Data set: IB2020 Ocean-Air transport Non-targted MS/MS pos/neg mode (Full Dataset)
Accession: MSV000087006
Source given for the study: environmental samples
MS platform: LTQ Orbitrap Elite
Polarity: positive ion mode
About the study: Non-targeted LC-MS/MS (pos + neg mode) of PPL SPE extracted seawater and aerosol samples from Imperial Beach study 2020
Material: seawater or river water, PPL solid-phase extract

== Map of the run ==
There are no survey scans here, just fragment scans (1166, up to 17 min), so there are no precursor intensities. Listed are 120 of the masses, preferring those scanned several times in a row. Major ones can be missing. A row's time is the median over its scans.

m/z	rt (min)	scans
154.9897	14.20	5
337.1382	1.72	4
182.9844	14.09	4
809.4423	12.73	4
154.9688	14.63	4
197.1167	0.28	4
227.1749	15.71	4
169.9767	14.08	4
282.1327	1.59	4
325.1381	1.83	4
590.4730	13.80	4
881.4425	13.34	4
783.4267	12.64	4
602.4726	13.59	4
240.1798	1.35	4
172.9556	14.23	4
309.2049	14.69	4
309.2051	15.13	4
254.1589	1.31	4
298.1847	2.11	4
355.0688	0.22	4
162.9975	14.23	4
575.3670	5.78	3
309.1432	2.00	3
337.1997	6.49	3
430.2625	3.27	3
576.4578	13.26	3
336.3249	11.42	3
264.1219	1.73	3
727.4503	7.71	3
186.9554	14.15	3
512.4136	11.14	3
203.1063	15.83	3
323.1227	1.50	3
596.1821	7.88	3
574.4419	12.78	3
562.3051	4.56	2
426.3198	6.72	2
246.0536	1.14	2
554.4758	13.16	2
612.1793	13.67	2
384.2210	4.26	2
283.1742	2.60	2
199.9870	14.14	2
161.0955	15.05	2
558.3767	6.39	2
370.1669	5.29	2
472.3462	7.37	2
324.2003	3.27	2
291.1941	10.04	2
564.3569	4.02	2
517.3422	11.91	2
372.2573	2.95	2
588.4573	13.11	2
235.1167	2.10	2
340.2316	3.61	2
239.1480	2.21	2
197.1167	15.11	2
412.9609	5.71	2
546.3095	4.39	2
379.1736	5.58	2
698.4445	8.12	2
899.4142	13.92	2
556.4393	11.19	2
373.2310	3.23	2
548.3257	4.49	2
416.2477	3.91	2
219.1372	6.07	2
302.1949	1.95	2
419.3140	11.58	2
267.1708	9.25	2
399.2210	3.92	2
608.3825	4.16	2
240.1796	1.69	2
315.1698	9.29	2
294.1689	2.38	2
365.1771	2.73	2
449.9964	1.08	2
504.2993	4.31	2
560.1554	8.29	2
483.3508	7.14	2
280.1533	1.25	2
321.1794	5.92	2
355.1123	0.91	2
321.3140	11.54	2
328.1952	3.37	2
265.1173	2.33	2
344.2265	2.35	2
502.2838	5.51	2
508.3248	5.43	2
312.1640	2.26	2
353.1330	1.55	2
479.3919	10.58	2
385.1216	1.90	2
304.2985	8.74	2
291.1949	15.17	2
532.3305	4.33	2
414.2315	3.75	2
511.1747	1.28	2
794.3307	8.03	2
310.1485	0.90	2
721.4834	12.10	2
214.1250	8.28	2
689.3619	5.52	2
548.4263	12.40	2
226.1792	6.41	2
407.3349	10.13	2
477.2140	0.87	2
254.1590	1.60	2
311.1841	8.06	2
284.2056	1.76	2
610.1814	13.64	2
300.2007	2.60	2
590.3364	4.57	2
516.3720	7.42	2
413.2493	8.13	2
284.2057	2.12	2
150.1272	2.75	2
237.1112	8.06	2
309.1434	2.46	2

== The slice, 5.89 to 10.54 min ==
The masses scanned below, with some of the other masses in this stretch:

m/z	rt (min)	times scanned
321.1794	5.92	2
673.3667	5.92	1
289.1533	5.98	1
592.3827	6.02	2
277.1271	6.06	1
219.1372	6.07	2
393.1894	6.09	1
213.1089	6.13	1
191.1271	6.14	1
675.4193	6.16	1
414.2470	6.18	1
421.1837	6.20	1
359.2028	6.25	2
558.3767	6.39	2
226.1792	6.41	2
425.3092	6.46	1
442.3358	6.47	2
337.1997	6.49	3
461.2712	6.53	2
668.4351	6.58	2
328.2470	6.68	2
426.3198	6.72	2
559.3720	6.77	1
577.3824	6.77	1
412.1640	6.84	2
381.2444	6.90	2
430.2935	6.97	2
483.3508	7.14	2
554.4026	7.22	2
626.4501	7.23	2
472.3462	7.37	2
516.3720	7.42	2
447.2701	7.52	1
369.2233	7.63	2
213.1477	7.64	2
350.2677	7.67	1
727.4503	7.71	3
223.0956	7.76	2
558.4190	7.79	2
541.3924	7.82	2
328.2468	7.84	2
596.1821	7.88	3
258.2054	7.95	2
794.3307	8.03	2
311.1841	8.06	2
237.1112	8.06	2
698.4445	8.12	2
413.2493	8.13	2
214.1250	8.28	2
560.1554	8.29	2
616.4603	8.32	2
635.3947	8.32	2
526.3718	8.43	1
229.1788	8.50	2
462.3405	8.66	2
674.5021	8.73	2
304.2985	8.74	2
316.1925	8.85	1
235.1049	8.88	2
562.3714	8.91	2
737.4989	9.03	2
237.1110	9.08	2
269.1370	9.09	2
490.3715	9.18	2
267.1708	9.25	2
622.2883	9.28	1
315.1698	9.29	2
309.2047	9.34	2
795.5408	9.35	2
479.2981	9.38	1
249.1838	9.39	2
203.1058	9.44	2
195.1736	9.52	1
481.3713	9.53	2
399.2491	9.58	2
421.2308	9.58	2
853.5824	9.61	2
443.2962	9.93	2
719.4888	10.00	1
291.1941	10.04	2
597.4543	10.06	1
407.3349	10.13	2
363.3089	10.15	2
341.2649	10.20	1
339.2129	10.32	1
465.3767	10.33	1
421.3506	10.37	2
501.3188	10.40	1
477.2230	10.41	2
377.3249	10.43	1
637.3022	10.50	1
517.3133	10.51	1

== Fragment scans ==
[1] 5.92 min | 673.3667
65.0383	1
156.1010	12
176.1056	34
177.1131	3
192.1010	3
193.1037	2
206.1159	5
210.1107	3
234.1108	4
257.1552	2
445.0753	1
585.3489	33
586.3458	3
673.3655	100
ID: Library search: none. Ranked ion formulas (unconfirmed): C36H53N2O10+, score 0.11. By mass alone: 156.1010 C8H14NO2+.

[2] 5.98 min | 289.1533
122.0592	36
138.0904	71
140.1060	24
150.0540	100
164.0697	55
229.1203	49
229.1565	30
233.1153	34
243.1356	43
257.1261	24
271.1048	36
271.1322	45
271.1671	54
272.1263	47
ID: Best ion formula, uncertain: C16H21N2O3+. (p = 0.63).
Annotated peaks:
  122.0592 C7H8NO+
  138.0904 C8H12NO+
  140.1060 C8H14NO+
  150.0540 C8H8NO2+
  164.0697 C9H10NO2+
  229.1203 C15H17O2+
  233.1153 C14H17O3+
  257.1261 C15H17N2O2+
  272.1263 C16H18NO3+

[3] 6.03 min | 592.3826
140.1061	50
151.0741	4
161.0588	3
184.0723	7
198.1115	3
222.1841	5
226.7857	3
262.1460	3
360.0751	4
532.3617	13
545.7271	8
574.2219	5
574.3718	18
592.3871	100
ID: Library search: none. Ranked ion formulas (unconfirmed): C33H54NO8+, score 0.87. Assuming C33H54NO8+: fragment formulas: 574.3718 C33H52NO7+, 532.3617 C31H50NO6+, 222.1841 C14H24NO+, 198.1115 C10H16NO3+, 161.0588 C10H9O2+, 151.0741 C9H11O2+, 140.1061 C8H14NO+. Losses from the precursor: H2O to 574.3718, C2H4O2 to 532.3617.

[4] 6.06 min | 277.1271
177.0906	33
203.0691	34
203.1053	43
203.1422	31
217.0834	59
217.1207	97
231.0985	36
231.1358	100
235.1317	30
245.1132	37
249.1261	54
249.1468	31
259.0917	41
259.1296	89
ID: Best ion formula, uncertain: C12H21O7+. A better scan would help confirm this.

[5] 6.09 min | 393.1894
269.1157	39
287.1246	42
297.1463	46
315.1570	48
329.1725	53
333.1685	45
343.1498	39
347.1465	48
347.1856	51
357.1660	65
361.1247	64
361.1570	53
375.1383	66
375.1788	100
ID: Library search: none. No formula scored well. Losses from the precursor: H2O to 375.1788, C2H6O to 347.1465, C2H4O2 to 333.1685, CH2O2 + H2O to 329.1725.

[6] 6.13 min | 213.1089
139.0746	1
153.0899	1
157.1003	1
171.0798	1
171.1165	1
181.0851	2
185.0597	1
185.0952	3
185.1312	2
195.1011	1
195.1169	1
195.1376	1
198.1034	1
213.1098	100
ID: Ion formula C9H18NaO4+; adduct and structure open. Another ion of the same compound would help confirm this.

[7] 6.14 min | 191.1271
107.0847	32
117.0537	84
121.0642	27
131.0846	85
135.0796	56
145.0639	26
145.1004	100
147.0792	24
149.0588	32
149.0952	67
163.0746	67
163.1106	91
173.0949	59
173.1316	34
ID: Ion formula C9H19O4+; adduct and structure open. A better scan would help confirm this.

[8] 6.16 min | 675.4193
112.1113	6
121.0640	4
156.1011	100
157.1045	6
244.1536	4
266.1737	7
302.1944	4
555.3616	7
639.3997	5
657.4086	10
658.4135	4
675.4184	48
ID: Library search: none. Ranked ion formulas (unconfirmed): C37H59N2O9+, score 0.74. Top candidate: [M+H]+ of C37H58N2O9. Assuming C37H59N2O9+: peaks explained: 657.4086 C37H57N2O8+, 555.3616 C29H51N2O8+, 302.1944 C15H28NO5+, 266.1737 C15H24NO3+, 244.1536 C12H22NO4+, 156.1011 C8H14NO2+, 112.1113 C7H14N+. Losses from the precursor: H2O to 657.4086.

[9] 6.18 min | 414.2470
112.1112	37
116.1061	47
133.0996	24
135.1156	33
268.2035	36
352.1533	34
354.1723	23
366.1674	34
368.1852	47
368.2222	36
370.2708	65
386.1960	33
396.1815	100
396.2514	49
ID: Best ion formula, uncertain: C21H36NO7+. A better scan would help confirm this.

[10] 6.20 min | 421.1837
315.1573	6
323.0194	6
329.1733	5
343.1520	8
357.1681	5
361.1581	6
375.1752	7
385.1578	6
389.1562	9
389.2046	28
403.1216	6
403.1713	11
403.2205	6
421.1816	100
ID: Ion formula C22H29O8+; adduct and structure open. A better scan would help confirm this. (p = 0.97).
Annotated peaks:
  315.1573 C19H23O4+
  329.1733 C20H25O4+
  343.1520 C20H23O5+
  357.1681 C21H25O5+
  389.1562 C21H25O7+
  403.1713 C22H27O7+
  421.1816 C22H29O8+ (precursor)

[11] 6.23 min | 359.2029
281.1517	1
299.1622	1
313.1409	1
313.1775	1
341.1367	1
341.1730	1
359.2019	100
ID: Best ion formula, uncertain: C14H27N6O5+. A better scan would help confirm this.

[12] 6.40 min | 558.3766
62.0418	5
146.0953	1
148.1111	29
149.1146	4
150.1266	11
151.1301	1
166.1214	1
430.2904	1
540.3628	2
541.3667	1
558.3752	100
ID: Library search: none. No formula scored well. By mass alone: 150.1266 C10H16N+, 148.1111 C10H14N+.

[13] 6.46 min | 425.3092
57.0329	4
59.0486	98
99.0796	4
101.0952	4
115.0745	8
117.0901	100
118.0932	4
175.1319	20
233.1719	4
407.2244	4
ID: [M+H]+ of C21H44O8. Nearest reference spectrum PPG (7), CC(O)COC(C)COC(C)COC(C)COC(C)COC(C)COC(C)CO; the fit is partial, so an isomer is as likely. (Organooxygen compounds).
Annotated peaks:
  57.0329 C3H5O+
  59.0486 C3H7O+
  99.0796 C6H11O+
  101.0952 C6H13O+
  117.0901 C6H13O2+
  175.1319 C9H19O3+

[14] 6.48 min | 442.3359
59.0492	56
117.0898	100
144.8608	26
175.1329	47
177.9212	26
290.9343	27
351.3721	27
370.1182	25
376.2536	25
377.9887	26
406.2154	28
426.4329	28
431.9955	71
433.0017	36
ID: Comes out with scan 13, and together they fit one molecule, C21H44O8, as [M+H]+ there and [M+NH4]+ here. Tentatively PPG (7), CC(O)COC(C)COC(C)COC(C)COC(C)COC(C)COC(C)CO (C21H44O8, [M+NH4]+).

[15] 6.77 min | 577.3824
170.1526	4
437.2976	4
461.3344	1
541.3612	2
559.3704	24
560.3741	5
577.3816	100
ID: Best ion formula, uncertain: C32H53N2O7+. (p = 0.66).
Annotated peaks:
  170.1526 C10H20NO+
  437.2976 C24H41N2O5+
  461.3344 C27H45N2O4+
  541.3612 C32H49N2O5+
  559.3704 C32H51N2O6+
  577.3816 C32H53N2O7+ (precursor)

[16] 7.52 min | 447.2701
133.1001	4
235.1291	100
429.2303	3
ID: Ion formula C24H40NaO6+; adduct and structure open. (p = 0.93).
Annotated peaks:
  133.1001 C10H13+
  235.1291 C12H20NaO3+

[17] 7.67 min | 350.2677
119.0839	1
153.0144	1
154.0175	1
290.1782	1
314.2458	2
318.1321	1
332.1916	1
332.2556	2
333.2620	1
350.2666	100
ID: Ion formula C21H36NO3+; adduct and structure open.

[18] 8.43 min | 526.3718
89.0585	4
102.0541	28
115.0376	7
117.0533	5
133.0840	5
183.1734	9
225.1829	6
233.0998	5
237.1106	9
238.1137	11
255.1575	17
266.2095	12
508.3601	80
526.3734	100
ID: Best ion formula, uncertain: C29H52NO7+. (p = 0.84).
Annotated peaks:
  102.0541 C4H8NO2+
  115.0376 C5H7O3+
  117.0533 C5H9O3+
  183.1734 C12H23O+
  225.1829 C14H25O2+
  233.0998 C10H17O6+
  237.1106 C13H17O4+
  255.1575 C14H23O4+
  266.2095 C16H28NO2+
  508.3601 C29H50NO6+
  526.3734 C29H52NO7+ (precursor)

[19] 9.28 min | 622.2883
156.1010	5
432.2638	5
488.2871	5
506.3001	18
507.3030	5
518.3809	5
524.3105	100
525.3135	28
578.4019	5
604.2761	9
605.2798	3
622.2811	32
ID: C36H43F2NO4P+ fits the precursor's mass; [M+H]+ of C36H42F2NO4P. Structure not assigned.
Annotated peaks:
  524.3105 C36H40F2N+
  604.2761 C36H41F2NO3P+
  622.2811 C36H43F2NO4P+ (precursor)

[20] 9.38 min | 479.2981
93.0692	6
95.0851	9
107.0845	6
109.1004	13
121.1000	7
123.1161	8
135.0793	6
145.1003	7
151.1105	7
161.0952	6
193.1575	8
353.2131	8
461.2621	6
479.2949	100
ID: Ion formula C27H43O7+; adduct and structure open. (p = 0.96).
Annotated peaks:
  93.0692 C7H9+
  95.0851 C7H11+
  107.0845 C8H11+
  109.1004 C8H13+
  121.1000 C9H13+
  123.1161 C9H15+
  135.0793 C9H11O+
  145.1003 C11H13+
  151.1105 C10H15O+
  161.0952 C11H13O+
  193.1575 C13H21O+
  479.2949 C27H43O7+ (precursor)
Chance of each structure for C27H42O7 [M+H]+:
  CC=CCCC1CC=CC(O)C(C)(C)C(=O)C(C)C=C(C)C2(C)CC(O)CC(O)(CC(=O)O1)O2 8%
  20,21-didehydroacutiphycin, CC=CCCC1CC=C(C)C(O)C(C)(C)C(=O)C(C)C=C(C)C2CC(O)CC(O)(CC(=O)O1)O2 6%
  not listed 86%

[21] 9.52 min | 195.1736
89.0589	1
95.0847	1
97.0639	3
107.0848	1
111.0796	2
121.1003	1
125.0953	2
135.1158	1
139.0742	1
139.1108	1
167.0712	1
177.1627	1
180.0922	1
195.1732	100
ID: Ion formula C13H23O+; adduct and structure open. (p = 1.00). Class: Organooxygen compounds.
Annotated peaks:
  95.0847 C7H11+
  97.0639 C6H9O+
  107.0848 C8H11+
  111.0796 C7H11O+
  121.1003 C9H13+
  125.0953 C8H13O+
  135.1158 C10H15+
  139.1108 C9H15O+
  177.1627 C13H21+
  195.1732 C13H23O+ (precursor)

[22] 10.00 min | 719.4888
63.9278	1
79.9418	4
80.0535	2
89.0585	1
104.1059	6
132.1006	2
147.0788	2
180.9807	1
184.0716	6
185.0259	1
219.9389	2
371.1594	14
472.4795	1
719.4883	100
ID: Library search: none. No formula scored well. By mass alone: 104.1059 C5H14NO+. Commonly read as 104.1059 (choline), though other structures fit.

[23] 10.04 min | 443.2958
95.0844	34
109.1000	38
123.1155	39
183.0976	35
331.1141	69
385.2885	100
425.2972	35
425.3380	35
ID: Ion C22H44NaO7+, likely [M+Na]+ of C22H44O7; structure open. A better scan would help confirm this. (p = 0.75).
Annotated peaks:
  95.0844 C7H11+
  109.1000 C8H13+
  123.1155 C9H15+
  183.0976 C8H16NaO3+
  385.2885 C20H42NaO5+
Chance of each structure for C22H44O7 [M+Na]+:
  3,6,9,12,15-Pentaoxaheptacosanoicacid, CCCCCCCCCCCCOCCOCCOCCOCCOCC(=O)O 37%
  not listed 63%

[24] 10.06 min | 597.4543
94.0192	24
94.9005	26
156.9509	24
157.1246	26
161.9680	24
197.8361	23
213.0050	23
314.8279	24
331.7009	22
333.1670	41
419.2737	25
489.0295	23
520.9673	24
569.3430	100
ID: Ion formula C31H65O10+; adduct and structure open. A better scan would help confirm this.

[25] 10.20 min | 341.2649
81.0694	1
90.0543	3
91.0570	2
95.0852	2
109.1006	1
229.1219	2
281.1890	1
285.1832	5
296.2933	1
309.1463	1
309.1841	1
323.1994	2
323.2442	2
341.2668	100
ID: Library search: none. No formula scored well. By mass alone: 109.1006 C8H13+, 95.0852 C7H11+, 90.0543 C3H8NO2+, 81.0694 C6H9+.

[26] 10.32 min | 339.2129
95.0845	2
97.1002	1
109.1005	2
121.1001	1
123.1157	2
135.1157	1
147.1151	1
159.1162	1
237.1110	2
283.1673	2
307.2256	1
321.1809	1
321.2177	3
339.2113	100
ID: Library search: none. No formula scored well. By mass alone: 159.1162 C12H15+, 135.1157 C10H15+, 123.1157 C9H15+, 121.1001 C9H13+, 109.1005 C8H13+, 97.1002 C7H13+, 95.0845 C7H11+.

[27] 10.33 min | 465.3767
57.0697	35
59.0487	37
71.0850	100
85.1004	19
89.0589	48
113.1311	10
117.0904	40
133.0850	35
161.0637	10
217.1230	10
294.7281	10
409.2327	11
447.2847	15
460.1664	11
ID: Ion C25H53O7+, likely [M+H]+ of C25H52O7; structure open. (p = 0.83). Class: Organooxygen compounds.
Annotated peaks:
  57.0697 C4H9+
  59.0487 C3H7O+
  71.0850 C5H11+
  85.1004 C6H13+
  113.1311 C8H17+
  117.0904 C6H13O2+

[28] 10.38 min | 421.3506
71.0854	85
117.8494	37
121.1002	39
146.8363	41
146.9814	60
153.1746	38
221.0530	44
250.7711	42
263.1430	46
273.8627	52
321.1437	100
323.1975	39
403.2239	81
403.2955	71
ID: Ion formula C23H49O6+; adduct and structure open. A better scan would help confirm this.

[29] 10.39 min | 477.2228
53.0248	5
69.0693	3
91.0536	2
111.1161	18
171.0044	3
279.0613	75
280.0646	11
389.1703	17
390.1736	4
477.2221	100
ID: Tentatively CC(C)C(=O)OCC(C)(C)C(OC(=O)c1ccccc1C(=O)OCc1ccccc1)C(C)C or a related isomer (C27H34O6, [M+Na]+). (p = 0.56). Class: Benzene and substituted derivatives.
Annotated peaks:
  69.0693 C5H9+
  111.1161 C8H15+
  279.0613 C15H12NaO4+
  389.1703 C23H26NaO4+
  477.2221 C27H34NaO6+ (precursor)

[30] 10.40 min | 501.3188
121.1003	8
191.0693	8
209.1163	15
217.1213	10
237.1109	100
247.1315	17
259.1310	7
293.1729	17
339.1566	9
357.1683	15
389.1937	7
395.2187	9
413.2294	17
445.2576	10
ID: Ion C30H45O6+, likely [M+H]+ of C30H44O6; structure open. (p = 0.84).
Annotated peaks:
  121.1003 C9H13+
  191.0693 C11H11O3+
  209.1163 C12H17O3+
  217.1213 C14H17O2+
  237.1109 C13H17O4+
  247.1315 C15H19O3+
  259.1310 C16H19O3+
  293.1729 C17H25O4+
  357.1683 C21H25O5+
  389.1937 C22H29O6+
  413.2294 C25H33O5+

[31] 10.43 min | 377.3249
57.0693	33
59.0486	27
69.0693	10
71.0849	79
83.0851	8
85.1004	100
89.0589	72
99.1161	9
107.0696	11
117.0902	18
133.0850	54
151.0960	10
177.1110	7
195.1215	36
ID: Tentatively 2-[2-[2-(2-tridecoxyethoxy)ethoxy]ethoxy]ethanol, CCCCCCCCCCCCCOCCOCCOCCOCCO or a related isomer (C21H44O5, [M+H]+). (p = 0.51). Class: Organooxygen compounds.
Annotated peaks:
  57.0693 C4H9+
  59.0486 C3H7O+
  69.0693 C5H9+
  71.0849 C5H11+
  83.0851 C6H11+
  85.1004 C6H13+
  99.1161 C7H15+
  107.0696 C4H11O3+
  117.0902 C6H13O2+
  151.0960 C6H15O4+
  195.1215 C8H19O5+
Chance of each structure for C21H44O5 [M+H]+:
  2-[2-[2-(2-tridecoxyethoxy)ethoxy]ethoxy]ethanol, CCCCCCCCCCCCCOCCOCCOCCOCCO 35%
  not listed 65%

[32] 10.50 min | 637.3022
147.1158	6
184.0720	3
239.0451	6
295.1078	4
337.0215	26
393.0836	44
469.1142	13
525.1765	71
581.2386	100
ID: Tentatively CC(C)(C)c1ccc(OP2(=O)OCC3(CO2)COP(=O)(Oc2ccc(C(C)(C)C)cc2C(C)(C)C)OC3)c(C(C)(C)C)c1 (C33H50O8P2, [M+H]+). (p = 0.65). Class: Organic phosphoric acids and derivatives.
Annotated peaks:
  147.1158 C11H15+
  239.0451 C11H12O4P+
  337.0215 C11H15O8P2+
  393.0836 C15H23O8P2+
  469.1142 C21H27O8P2+
  525.1765 C25H35O8P2+
  581.2386 C29H43O8P2+
Chance of each structure for C33H50O8P2 [M+H]+:
  CC(C)(C)c1ccc(OP2(=O)OCC3(CO2)COP(=O)(Oc2ccc(C(C)(C)C)cc2C(C)(C)C)OC3)c(C(C)(C)C)c1 65%
  not listed 35%

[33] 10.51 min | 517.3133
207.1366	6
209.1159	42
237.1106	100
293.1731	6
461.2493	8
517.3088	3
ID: Ion C30H45O7+, likely [M+H]+ of C30H44O7; structure open. (p = 0.72).
Annotated peaks:
  207.1366 C13H19O2+
  209.1159 C12H17O3+
  237.1106 C13H17O4+
  293.1731 C17H25O4+
  461.2493 C26H37O7+
  517.3088 C30H45O7+ (precursor)

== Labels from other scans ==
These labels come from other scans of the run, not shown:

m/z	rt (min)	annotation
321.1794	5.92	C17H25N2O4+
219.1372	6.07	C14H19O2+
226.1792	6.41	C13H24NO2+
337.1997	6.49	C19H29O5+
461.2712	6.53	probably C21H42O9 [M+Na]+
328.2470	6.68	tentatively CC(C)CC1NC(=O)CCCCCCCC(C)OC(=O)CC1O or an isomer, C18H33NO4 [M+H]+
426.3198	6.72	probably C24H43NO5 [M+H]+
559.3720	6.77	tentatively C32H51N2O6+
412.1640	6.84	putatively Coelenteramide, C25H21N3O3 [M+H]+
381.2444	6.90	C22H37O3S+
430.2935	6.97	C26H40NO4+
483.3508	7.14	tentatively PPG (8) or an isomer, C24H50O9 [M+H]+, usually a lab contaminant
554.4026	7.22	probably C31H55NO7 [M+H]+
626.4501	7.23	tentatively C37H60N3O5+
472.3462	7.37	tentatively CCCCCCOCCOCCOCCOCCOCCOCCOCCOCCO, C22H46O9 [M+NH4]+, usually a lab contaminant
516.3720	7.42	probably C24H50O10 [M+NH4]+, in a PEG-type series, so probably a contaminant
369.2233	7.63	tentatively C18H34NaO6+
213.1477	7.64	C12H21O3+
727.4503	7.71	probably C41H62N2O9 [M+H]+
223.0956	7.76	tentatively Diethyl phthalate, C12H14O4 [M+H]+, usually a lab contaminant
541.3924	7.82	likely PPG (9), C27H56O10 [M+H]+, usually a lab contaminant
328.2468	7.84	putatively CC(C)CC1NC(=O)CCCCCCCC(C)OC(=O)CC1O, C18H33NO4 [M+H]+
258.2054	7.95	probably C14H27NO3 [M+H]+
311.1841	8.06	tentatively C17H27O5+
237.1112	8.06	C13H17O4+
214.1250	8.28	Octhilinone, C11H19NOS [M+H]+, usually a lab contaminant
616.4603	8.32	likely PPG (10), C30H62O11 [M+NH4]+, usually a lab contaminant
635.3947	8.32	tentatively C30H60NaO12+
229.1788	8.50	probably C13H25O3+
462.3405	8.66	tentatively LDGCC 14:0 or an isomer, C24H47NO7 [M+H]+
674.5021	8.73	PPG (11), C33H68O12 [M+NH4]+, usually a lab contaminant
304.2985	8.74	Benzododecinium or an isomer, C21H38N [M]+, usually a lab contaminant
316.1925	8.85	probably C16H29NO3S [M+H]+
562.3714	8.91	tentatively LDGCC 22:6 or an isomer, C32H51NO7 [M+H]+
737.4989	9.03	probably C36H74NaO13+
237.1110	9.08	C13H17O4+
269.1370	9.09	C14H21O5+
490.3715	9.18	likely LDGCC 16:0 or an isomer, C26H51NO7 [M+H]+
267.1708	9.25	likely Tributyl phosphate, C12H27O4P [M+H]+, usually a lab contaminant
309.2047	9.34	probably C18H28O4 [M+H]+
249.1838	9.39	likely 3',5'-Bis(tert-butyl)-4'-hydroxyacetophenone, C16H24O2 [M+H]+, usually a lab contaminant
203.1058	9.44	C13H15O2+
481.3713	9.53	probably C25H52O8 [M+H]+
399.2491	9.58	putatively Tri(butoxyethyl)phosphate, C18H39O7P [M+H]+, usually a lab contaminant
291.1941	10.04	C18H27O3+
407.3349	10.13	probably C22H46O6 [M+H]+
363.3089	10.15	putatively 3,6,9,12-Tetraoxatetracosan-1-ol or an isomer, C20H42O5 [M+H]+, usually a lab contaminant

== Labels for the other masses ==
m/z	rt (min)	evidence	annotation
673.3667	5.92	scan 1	unassigned
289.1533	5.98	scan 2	tentatively C16H21N2O3+
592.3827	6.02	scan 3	unassigned
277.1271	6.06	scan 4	tentatively C12H21O7+
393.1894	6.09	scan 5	unassigned
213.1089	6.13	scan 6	probably C9H18NaO4+
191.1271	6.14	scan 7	probably C9H19O4+
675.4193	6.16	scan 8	unassigned
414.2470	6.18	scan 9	tentatively C21H36NO7+
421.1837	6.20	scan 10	probably C22H29O8+
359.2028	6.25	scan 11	tentatively C14H27N6O5+
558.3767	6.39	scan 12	unassigned
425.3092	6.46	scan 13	tentatively PPG (7) or an isomer, C21H44O8 [M+H]+, usually a lab contaminant
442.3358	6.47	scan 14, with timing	probably [M+NH4]+ of the molecule that gives 425.3092 (tentatively PPG (7) or an isomer), usually a lab contaminant
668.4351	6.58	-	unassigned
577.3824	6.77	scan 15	tentatively C32H53N2O7+
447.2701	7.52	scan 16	C24H40NaO6+
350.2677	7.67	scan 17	probably C21H36NO3+
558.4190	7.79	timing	probably [M+NH4]+ of the molecule that gives 541.3924 (likely PPG (9)), usually a lab contaminant
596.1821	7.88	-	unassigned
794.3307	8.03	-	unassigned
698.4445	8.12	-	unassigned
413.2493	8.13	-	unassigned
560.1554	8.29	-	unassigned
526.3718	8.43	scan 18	tentatively C29H52NO7+
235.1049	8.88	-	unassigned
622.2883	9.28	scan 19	probably C36H42F2NO4P [M+H]+
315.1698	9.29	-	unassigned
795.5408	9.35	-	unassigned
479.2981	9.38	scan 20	C27H43O7+
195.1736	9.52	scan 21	C13H23O+
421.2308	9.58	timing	probably [M+Na]+ of the molecule that gives 399.2491 (putatively Tri(butoxyethyl)phosphate), usually a lab contaminant
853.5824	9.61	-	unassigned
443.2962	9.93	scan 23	probably C22H44O7 [M+Na]+
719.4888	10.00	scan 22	unassigned
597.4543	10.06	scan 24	probably C31H65O10+
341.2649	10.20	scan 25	unassigned
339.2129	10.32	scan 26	unassigned
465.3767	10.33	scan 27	probably C25H52O7 [M+H]+
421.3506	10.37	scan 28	probably C23H49O6+
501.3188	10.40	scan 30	probably C30H44O6 [M+H]+
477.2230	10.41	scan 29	tentatively CC(C)C(=O)OCC(C)(C)C(OC(=O)c1ccccc1C(=O)OCc1ccccc1)C(C)C or an isomer, C27H34O6 [M+Na]+, usually a lab contaminant
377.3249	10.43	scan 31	tentatively 2-[2-[2-(2-tridecoxyethoxy)ethoxy]ethoxy]ethanol or an isomer, C21H44O5 [M+H]+, usually a lab contaminant
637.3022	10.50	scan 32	tentatively CC(C)(C)c1ccc(OP2(=O)OCC3(CO2)COP(=O)(Oc2ccc(C(C)(C)C)cc2C(C)(C)C)OC3)c(C(C)(C)C)c1, C33H50O8P2 [M+H]+, usually a lab contaminant
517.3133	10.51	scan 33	probably C30H44O7 [M+H]+

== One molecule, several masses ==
- At 6.46 min, 2 masses probably come from one molecule, tentatively PPG (7) or an isomer (C21H44O8), usually a lab contaminant: 425.3092 [M+H]+ and 442.3358 [M+NH4]+.
- At 7.82 min, 2 masses probably come from one molecule, likely PPG (9) (C27H56O10), usually a lab contaminant: 541.3924 [M+H]+ and 558.4190 [M+NH4]+.
- At 9.58 min, 2 masses probably come from one molecule, putatively Tri(butoxyethyl)phosphate (C18H39O7P), usually a lab contaminant: 399.2491 [M+H]+ and 421.2308 [M+Na]+.